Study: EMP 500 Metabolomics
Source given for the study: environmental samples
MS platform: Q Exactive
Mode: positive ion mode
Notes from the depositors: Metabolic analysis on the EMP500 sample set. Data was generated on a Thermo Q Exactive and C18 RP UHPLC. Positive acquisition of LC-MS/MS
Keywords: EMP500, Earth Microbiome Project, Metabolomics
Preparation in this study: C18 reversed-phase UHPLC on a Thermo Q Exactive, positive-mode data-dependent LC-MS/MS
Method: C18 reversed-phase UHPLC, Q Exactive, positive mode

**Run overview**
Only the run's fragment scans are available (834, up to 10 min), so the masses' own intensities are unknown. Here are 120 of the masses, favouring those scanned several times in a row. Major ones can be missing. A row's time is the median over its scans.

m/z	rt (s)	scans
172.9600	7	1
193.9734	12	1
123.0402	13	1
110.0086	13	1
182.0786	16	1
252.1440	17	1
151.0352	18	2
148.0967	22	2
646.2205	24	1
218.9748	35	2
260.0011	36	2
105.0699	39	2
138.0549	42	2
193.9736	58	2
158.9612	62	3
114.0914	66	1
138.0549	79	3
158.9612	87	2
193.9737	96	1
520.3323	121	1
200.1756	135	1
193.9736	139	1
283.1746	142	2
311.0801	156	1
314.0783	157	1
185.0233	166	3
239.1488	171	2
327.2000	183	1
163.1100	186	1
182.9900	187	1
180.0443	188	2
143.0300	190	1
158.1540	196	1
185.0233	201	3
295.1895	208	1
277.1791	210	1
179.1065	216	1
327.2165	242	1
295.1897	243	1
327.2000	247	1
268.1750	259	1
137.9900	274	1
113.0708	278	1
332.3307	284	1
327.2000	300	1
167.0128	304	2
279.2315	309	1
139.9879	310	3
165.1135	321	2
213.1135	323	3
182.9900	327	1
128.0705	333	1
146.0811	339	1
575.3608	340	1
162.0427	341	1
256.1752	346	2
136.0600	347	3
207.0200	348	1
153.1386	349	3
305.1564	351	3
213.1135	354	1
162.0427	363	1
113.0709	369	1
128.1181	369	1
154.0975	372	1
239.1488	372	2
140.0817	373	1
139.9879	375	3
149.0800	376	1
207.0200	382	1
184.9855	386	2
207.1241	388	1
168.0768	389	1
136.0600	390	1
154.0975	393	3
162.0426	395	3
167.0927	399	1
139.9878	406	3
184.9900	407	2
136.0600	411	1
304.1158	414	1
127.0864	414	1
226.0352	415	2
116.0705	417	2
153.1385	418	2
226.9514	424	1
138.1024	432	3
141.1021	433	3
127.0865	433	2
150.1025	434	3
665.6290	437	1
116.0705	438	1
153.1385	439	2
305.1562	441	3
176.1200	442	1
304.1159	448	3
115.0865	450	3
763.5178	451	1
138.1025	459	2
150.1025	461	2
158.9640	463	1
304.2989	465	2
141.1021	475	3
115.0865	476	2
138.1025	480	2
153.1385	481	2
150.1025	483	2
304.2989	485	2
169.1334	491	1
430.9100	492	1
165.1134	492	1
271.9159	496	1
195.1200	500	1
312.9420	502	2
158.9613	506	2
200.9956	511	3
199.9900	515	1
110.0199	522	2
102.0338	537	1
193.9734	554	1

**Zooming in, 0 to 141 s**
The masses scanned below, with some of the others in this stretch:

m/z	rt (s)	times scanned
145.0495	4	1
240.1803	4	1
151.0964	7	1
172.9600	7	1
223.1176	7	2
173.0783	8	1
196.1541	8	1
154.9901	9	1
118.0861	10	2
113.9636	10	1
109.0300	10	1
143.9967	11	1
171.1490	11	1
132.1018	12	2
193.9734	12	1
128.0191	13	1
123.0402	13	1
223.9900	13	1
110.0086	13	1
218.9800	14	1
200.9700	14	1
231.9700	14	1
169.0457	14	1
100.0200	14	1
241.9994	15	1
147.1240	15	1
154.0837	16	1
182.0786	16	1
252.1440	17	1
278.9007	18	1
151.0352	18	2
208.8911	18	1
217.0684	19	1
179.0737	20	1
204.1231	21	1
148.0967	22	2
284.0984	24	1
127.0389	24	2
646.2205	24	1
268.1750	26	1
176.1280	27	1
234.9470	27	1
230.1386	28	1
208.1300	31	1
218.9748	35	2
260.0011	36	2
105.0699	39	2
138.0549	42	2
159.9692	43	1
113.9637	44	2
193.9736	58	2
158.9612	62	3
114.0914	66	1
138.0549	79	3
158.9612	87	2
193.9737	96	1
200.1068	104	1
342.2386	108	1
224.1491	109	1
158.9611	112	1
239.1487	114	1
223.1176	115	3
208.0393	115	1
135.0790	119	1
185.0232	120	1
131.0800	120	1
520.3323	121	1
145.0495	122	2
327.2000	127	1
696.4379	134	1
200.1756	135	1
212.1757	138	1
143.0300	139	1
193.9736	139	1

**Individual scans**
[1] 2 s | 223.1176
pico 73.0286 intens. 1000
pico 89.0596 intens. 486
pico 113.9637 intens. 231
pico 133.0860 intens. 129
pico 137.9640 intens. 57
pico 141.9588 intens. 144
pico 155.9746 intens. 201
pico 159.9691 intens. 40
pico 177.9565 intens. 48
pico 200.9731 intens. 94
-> [M+H]+ of C9H18O6; best candidate, uncertain: 2-[2-[2-(2-hydroxyethoxy)ethoxy]ethoxy]ethyl formate, O=COCCOCCOCCOCCO. Likely class: Carboxylic acids and derivatives.
Ranked candidates for C9H18O6 [M+H]+:
  2-[2-[2-(2-hydroxyethoxy)ethoxy]ethoxy]ethyl formate, O=COCCOCCOCCOCCO (0.50)
  something else (0.50)
Peak assignments:
  133.0860 = C6H13O3+ (C3H6O3 lost)
  89.0596 = C4H9O2+
  73.0286 = C3H5O2+

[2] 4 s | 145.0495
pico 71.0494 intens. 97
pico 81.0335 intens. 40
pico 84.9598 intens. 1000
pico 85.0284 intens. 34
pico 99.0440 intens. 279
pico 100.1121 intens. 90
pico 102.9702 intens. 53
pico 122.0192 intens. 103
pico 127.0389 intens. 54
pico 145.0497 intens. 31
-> Tentative composition C6H9O4+. Some main peaks are unassigned, so the spectrum may be mixed.

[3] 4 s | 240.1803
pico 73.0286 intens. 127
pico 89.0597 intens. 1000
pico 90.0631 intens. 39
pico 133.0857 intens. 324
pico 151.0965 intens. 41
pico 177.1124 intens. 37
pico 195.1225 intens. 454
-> [M+NH4]+ of C10H22O5; best candidate, uncertain: 3,6,9,12-Tetraoxatetradecan-1-ol, CCOCCOCCOCCOCCO. Likely class: Organooxygen compounds.
Ranked candidates for C10H22O5 [M+NH4]+:
  3,6,9,12-Tetraoxatetradecan-1-ol, CCOCCOCCOCCOCCO (0.54)
  something else (0.46)
Peak assignments:
  195.1225 = C8H19O5+ (C2H7N lost)
  151.0965 = C6H15O4+ (C4H11NO lost)
  89.0597 = C4H9O2+
  73.0286 = C3H5O2+

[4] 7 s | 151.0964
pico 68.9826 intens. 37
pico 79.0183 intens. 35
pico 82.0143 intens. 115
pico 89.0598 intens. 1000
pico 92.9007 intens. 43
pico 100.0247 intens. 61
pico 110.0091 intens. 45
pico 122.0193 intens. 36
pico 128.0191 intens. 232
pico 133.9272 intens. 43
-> Likely formula C6H14O4 ([M+H]+, ion C6H15O4+).
Ranked candidates for C6H14O4 [M+H]+:
  Triethylene glycol, OCCOCCOCCO (0.54)
  something else (0.46)
Peak assignments:
  89.0598 = C4H9O2+ (C2H6O2 lost)

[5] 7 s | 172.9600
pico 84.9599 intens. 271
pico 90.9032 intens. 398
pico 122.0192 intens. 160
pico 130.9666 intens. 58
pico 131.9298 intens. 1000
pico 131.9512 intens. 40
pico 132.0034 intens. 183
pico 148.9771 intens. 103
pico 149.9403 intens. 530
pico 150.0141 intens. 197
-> Reads as inorganic or metal-containing ion.

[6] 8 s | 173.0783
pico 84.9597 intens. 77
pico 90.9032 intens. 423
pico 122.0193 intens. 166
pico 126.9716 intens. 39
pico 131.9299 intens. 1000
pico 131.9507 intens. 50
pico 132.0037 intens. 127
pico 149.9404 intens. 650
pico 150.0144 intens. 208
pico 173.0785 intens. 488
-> Tentative composition C6H14NaO4+. This scan alone may not settle the call. Some main peaks are unassigned, so the spectrum may be mixed.

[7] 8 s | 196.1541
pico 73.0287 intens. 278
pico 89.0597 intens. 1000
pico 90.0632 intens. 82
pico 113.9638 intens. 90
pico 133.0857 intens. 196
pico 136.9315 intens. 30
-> [M+NH4]+ of C8H18O4; best candidate, uncertain: 2-[2-(2-Ethoxyethoxy)ethoxy]ethanol, CCOCCOCCOCCO. Likely class: Organooxygen compounds.
Ranked candidates for C8H18O4 [M+NH4]+:
  2-[2-(2-Ethoxyethoxy)ethoxy]ethanol, CCOCCOCCOCCO (0.67)
  something else (0.33)
Peak assignments:
  133.0857 = C6H13O3+
  89.0597 = C4H9O2+
  73.0287 = C3H5O2+

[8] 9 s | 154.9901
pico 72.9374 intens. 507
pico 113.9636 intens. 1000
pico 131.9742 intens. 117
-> Reads as inorganic or metal-containing ion.

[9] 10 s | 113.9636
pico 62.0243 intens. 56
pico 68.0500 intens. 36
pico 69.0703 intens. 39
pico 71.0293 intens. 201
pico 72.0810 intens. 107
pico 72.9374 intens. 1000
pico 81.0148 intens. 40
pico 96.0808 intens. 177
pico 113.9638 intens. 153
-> Likely iron adduct ion: FeC2H4NO+. This scan alone may not settle the call.

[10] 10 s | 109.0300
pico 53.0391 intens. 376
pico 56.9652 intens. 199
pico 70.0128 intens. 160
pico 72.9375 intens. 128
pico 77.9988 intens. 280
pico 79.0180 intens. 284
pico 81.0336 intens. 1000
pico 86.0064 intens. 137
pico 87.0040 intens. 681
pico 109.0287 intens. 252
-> Likely formula C6H4O2 ([M+H]+, ion C6H5O2+).
Ranked candidates for C6H4O2 [M+H]+:
  1,4-benzoquinone, O=C1C=CC(=O)C=C1 (0.15)
  1,2-Benzoquinone, O=C1C=CC=CC1=O (0.13)
  something else (0.72)
Peak assignments:
  109.0287 = C6H5O2+ (precursor)
  81.0336 = C5H5O+ (CO lost)
  79.0180 = C5H3O+ (CH2O lost)
  53.0391 = C4H5+ (C2O2 lost)

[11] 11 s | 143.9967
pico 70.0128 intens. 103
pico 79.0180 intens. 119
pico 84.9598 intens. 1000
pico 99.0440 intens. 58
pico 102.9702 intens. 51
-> Reads as inorganic or metal-containing ion. This scan alone may not settle the call.

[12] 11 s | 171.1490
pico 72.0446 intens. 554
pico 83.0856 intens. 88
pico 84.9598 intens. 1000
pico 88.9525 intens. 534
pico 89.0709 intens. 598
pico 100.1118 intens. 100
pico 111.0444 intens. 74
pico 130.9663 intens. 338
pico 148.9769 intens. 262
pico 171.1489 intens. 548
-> Likely formula C9H18N2O ([M+H]+, ion C9H19N2O+). Some main peaks are unassigned, so the spectrum may be mixed.

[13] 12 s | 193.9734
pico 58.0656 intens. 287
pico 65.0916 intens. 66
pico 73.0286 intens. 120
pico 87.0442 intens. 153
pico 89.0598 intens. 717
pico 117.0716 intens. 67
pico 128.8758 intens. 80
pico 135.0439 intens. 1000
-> No annotation.

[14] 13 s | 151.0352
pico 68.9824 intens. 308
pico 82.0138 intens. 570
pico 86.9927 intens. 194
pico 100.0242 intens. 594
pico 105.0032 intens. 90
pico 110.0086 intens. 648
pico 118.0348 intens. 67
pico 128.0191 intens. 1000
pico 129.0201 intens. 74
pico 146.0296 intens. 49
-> Likely magnesium adduct ion: MgC5H7N2O2+.

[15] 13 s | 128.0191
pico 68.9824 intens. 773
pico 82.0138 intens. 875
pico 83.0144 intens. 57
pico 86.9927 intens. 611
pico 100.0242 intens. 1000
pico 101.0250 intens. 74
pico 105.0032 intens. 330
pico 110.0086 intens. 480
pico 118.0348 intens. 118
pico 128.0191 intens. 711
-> Likely magnesium adduct ion: MgC3H6NO3+.

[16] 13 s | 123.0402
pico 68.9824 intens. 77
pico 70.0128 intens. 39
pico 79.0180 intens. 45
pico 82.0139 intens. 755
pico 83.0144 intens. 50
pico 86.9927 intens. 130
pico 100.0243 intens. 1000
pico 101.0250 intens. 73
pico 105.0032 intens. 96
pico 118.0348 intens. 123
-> Likely magnesium adduct ion: MgC4H7N2O+.

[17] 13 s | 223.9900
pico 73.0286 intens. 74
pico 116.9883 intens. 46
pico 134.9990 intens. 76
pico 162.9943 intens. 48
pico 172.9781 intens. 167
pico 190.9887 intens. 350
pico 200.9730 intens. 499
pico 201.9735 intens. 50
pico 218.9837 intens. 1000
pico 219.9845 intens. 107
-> Reads as metal adduct ion.

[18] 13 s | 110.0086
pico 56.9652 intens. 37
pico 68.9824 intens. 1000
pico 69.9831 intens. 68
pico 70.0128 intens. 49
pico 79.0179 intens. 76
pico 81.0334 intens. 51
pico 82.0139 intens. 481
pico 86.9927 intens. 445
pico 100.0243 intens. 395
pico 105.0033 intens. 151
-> Likely magnesium adduct ion: MgC3H4NO2+.

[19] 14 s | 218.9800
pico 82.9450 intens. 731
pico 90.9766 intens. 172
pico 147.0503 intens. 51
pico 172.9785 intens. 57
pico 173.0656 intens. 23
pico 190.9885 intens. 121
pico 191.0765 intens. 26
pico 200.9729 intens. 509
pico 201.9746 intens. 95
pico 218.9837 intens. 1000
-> Reads as inorganic or metal-containing ion.

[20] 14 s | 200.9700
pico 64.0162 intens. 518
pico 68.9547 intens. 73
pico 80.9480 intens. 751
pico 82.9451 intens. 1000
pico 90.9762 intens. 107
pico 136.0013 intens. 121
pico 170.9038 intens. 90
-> Reads as inorganic or metal-containing ion.

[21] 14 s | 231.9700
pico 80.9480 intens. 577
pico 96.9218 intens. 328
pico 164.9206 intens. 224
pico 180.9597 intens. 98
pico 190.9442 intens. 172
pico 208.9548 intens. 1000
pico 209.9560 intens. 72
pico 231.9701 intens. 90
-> Reads as inorganic or metal-containing ion.

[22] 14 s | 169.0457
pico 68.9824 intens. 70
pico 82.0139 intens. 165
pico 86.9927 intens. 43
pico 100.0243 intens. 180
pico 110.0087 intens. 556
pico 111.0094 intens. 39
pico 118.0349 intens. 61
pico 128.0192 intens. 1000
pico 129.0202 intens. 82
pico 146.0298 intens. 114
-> Likely magnesium adduct ion: MgC5H9N2O3+.

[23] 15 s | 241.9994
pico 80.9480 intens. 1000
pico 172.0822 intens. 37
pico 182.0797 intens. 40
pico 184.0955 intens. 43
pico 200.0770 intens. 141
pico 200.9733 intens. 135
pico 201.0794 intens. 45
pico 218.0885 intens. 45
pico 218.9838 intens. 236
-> Reads as inorganic or metal-containing ion.

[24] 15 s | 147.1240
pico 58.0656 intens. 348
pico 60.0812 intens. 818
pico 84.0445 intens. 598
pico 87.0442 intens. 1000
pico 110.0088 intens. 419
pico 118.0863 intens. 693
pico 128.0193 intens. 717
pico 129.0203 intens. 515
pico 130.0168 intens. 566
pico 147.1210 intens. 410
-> Tentative composition C5H15N4O+. Another ion of the same compound would help confirm this.

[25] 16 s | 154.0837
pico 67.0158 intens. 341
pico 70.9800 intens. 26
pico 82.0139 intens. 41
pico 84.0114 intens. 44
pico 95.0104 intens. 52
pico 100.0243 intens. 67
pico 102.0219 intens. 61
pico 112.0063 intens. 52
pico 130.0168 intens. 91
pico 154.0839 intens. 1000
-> Likely formula C6H13NO2 ([M+Na]+, ion C6H13NNaO2+).
Peak assignments:
  154.0839 = C6H13NNaO2+ (precursor)
  95.0104 = C3H4NaO2+ (C3H9N lost)
  67.0158 = C2H4NaO+ (C4H9NO lost)

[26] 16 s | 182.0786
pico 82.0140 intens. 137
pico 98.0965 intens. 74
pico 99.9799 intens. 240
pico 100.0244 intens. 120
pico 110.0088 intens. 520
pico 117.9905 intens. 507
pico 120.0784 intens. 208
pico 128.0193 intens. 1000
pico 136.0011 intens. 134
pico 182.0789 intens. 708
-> Ion formula C7H13NNaO3+; adduct and structure open. This scan alone may not settle the call. Some main peaks are unassigned, so the spectrum may be mixed.

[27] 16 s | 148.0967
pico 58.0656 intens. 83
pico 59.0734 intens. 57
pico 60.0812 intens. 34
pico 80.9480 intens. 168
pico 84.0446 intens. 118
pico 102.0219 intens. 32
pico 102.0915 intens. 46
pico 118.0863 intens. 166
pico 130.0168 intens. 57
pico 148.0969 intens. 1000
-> Ion formula C6H14NO3+; adduct and structure open.
Peak assignments:
  148.0969 = C6H14NO3+ (precursor)
  118.0863 = C5H12NO2+ (CH2O lost)
  102.0915 = C5H12NO+ (CH2O2 lost)
  84.0446 = C4H6NO+
  60.0812 = C3H10N+ (C3H4O3 lost)
  58.0656 = C3H8N+ (C3H6O3 lost)

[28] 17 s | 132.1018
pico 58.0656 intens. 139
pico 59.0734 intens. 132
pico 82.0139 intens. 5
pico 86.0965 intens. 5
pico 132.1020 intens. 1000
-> Ion formula C6H14NO2+; adduct and structure open.
Ranked candidates for C6H13NO2 [M+H]+:
  Alanine betaine, CC(C(=O)[O-])[N+](C)(C)C (0.27)
  something else (0.73)
Peak assignments:
  132.1020 = C6H14NO2+ (precursor)
  58.0656 = C3H8N+ (C3H6O2 lost)

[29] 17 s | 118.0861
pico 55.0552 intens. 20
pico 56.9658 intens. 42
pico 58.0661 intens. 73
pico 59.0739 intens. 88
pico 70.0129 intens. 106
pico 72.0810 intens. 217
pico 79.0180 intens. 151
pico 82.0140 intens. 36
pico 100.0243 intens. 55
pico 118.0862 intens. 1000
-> Ion formula C5H12NO2+; adduct and structure open. May be an in-source fragment.

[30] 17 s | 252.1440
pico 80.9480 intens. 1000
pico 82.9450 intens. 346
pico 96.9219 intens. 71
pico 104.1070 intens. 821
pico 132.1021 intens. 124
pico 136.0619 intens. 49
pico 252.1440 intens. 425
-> Tentative composition C10H22NO6+.

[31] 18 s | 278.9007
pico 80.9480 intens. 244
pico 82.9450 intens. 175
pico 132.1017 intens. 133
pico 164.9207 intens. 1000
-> Reads as inorganic or metal-containing ion.

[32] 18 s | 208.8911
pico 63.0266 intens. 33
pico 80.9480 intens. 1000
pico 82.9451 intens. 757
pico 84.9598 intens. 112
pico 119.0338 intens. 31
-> Reads as inorganic or metal-containing ion.

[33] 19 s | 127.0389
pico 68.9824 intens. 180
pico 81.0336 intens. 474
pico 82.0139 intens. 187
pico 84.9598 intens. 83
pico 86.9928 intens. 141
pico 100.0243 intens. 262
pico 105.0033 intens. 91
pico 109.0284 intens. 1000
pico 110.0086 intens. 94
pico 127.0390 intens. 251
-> Ion formula C6H7O3+; adduct and structure open.
Peak assignments:
  127.0390 = C6H7O3+ (precursor)
  109.0284 = C6H5O2+ (H2O lost)
  81.0336 = C5H5O+ (CH2O2 lost)

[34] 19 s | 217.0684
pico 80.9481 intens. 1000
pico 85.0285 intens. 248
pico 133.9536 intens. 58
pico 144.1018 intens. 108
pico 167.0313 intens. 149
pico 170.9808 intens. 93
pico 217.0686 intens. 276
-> Ion formula C7H14NaO6+; adduct and structure open. This scan alone may not settle the call.

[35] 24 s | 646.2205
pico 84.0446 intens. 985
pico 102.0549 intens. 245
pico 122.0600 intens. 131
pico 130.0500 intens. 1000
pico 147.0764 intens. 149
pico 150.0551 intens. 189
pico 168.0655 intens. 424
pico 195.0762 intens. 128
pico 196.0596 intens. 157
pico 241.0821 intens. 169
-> Likely formula C25H35N5O15 ([M+H]+, ion C25H36N5O15+). Likely class: Carboxylic acids and derivatives.
Peak assignments:
  241.0821 = C10H13N2O5+
  196.0596 = C9H10NO4+
  195.0762 = C9H11N2O3+
  168.0655 = C8H10NO3+
  150.0551 = C8H8NO2+
  147.0764 = C5H11N2O3+
  130.0500 = C5H8NO3+
  122.0600 = C7H8NO+
  102.0549 = C4H8NO2+
  84.0446 = C4H6NO+

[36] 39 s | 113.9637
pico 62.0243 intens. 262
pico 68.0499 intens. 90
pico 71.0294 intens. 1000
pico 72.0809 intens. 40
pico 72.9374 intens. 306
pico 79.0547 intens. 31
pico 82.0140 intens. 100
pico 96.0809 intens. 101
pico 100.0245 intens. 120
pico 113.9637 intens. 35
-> Likely iron adduct ion: FeC2H4NO+. This scan alone may not settle the call.

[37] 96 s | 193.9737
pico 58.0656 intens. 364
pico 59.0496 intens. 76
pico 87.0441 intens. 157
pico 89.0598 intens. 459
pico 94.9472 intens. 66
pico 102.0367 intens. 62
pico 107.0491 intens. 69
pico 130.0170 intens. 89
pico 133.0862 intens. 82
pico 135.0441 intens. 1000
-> Unassigned.

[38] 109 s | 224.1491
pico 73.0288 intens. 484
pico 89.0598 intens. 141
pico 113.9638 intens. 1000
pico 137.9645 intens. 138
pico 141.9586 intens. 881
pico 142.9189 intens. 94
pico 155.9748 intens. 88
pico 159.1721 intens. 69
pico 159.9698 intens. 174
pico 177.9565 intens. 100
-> Tentative composition C9H22NO5+. Some main peaks are unassigned, so the spectrum may be mixed.

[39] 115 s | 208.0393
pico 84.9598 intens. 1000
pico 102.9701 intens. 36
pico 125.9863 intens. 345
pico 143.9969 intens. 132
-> Reads as inorganic or metal-containing ion.

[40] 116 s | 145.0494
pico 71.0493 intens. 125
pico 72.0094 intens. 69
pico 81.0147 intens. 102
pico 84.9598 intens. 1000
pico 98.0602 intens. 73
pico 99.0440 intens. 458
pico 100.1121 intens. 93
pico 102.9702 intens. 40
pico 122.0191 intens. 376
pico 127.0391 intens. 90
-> Ion formula C6H9O4+; adduct and structure open. Some main peaks are unassigned, so the spectrum may be mixed.

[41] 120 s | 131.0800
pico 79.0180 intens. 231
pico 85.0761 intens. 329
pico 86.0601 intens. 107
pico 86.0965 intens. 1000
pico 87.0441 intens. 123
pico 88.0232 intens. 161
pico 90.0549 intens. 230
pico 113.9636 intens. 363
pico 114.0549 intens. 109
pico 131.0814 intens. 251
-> Fragments with one fitting formula: 114.0549 C5H8NO2+, 90.0549 C3H8NO2+, 87.0441 C4H7O2+, 86.0601 C4H8NO+, 85.0761 C4H9N2+.

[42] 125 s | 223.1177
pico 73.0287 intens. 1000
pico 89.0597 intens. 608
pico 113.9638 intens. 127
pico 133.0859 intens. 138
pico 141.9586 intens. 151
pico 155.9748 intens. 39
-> Tentatively 2-[2-[2-(2-hydroxyethoxy)ethoxy]ethoxy]ethyl formate, O=COCCOCCOCCOCCO or a related isomer (C9H18O6, [M+H]+).
Ranked candidates for C9H18O6 [M+H]+:
  2-[2-[2-(2-hydroxyethoxy)ethoxy]ethoxy]ethyl formate, O=COCCOCCOCCOCCO (0.44)
  something else (0.56)
Peak assignments:
  133.0859 = C6H13O3+ (C3H6O3 lost)
  89.0597 = C4H9O2+
  73.0287 = C3H5O2+

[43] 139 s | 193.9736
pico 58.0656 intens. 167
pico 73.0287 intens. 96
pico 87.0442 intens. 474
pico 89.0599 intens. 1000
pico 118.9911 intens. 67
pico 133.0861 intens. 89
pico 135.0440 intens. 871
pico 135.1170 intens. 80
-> Not annotated.

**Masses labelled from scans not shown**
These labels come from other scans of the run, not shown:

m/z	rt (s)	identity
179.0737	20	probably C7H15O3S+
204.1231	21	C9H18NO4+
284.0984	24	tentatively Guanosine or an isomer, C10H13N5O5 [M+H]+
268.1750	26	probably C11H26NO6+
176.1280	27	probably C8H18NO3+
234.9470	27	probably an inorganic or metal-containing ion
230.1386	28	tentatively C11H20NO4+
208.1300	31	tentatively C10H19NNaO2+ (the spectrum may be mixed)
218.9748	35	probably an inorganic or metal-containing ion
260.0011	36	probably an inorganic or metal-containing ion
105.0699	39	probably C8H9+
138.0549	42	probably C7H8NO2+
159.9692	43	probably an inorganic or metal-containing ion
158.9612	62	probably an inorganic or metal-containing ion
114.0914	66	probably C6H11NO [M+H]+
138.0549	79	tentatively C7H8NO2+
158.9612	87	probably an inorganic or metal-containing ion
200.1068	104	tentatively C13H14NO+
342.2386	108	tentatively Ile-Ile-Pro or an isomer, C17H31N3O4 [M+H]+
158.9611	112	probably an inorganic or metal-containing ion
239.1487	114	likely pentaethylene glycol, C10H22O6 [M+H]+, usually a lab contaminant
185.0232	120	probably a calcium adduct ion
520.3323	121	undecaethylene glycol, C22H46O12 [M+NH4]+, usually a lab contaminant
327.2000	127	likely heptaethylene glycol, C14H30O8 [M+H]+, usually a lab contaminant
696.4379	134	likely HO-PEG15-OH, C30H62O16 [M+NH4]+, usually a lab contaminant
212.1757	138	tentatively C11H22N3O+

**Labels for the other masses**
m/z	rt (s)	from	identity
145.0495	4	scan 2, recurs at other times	tentatively C6H9O4+ (the spectrum may be mixed) (perhaps background, or a peak's tail)
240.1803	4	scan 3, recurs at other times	tentatively 3,6,9,12-Tetraoxatetradecan-1-ol, C10H22O5 [M+NH4]+, usually a lab contaminant (perhaps background, or a peak's tail)
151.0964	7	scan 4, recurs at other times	probably C6H14O4 [M+H]+ (perhaps background, or a peak's tail)
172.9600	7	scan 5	probably an inorganic or metal-containing ion
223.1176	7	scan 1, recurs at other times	tentatively 2-[2-[2-(2-hydroxyethoxy)ethoxy]ethoxy]ethyl formate, C9H18O6 [M+H]+, usually a lab contaminant (perhaps background, or a peak's tail)
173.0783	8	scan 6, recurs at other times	tentatively C6H14NaO4+ (the spectrum may be mixed) (perhaps background, or a peak's tail)
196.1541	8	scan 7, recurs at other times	tentatively 2-[2-(2-Ethoxyethoxy)ethoxy]ethanol, C8H18O4 [M+NH4]+, usually a lab contaminant (perhaps background, or a peak's tail)
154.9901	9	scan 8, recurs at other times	probably an inorganic or metal-containing ion (perhaps background, or a peak's tail)
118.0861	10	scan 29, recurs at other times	probably C5H12NO2+ (perhaps background, or a peak's tail)
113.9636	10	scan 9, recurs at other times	probably an iron adduct ion (perhaps background, or a peak's tail)
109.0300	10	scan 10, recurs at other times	probably C6H4O2 [M+H]+ (perhaps background, or a peak's tail)
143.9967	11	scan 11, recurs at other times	probably an inorganic or metal-containing ion (perhaps background, or a peak's tail)
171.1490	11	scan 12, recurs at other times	probably C9H18N2O [M+H]+ (the spectrum may be mixed) (perhaps background, or a peak's tail)
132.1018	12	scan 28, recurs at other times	C6H14NO2+ (perhaps background, or a peak's tail)
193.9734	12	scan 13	not assigned
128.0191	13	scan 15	probably a magnesium adduct ion
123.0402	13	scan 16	probably a magnesium adduct ion
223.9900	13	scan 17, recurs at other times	probably a metal adduct ion (perhaps background, or a peak's tail)
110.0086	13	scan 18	probably a magnesium adduct ion
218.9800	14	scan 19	probably an inorganic or metal-containing ion
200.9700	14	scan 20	probably an inorganic or metal-containing ion
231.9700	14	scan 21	probably an inorganic or metal-containing ion
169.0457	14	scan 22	probably a magnesium adduct ion
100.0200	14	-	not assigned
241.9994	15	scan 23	probably an inorganic or metal-containing ion
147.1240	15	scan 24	tentatively C5H15N4O+
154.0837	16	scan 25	probably C6H13NO2 [M+Na]+
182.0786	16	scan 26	probably C7H13NNaO3+ (the spectrum may be mixed)
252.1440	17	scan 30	tentatively C10H22NO6+
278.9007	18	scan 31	probably an inorganic or metal-containing ion
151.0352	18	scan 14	probably a magnesium adduct ion
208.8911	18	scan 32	probably an inorganic or metal-containing ion
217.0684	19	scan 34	probably C7H14NaO6+
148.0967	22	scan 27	C6H14NO3+
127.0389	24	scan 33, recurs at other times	C6H7O3+ (perhaps background, or a peak's tail)
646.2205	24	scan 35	probably C25H35N5O15 [M+H]+
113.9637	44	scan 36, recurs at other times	probably an iron adduct ion (perhaps background, or a peak's tail)
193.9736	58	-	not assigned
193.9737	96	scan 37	not assigned
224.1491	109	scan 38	tentatively C9H22NO5+ (the spectrum may be mixed)
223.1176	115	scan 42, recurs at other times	tentatively 2-[2-[2-(2-hydroxyethoxy)ethoxy]ethoxy]ethyl formate or an isomer, C9H18O6 [M+H]+, usually a lab contaminant (perhaps background, or a peak's tail)
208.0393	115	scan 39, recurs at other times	probably an inorganic or metal-containing ion (perhaps background, or a peak's tail)
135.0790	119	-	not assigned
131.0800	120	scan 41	not assigned
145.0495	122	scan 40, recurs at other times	probably C6H9O4+ (the spectrum may be mixed) (perhaps background, or a peak's tail)
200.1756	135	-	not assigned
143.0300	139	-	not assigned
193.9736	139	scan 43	not assigned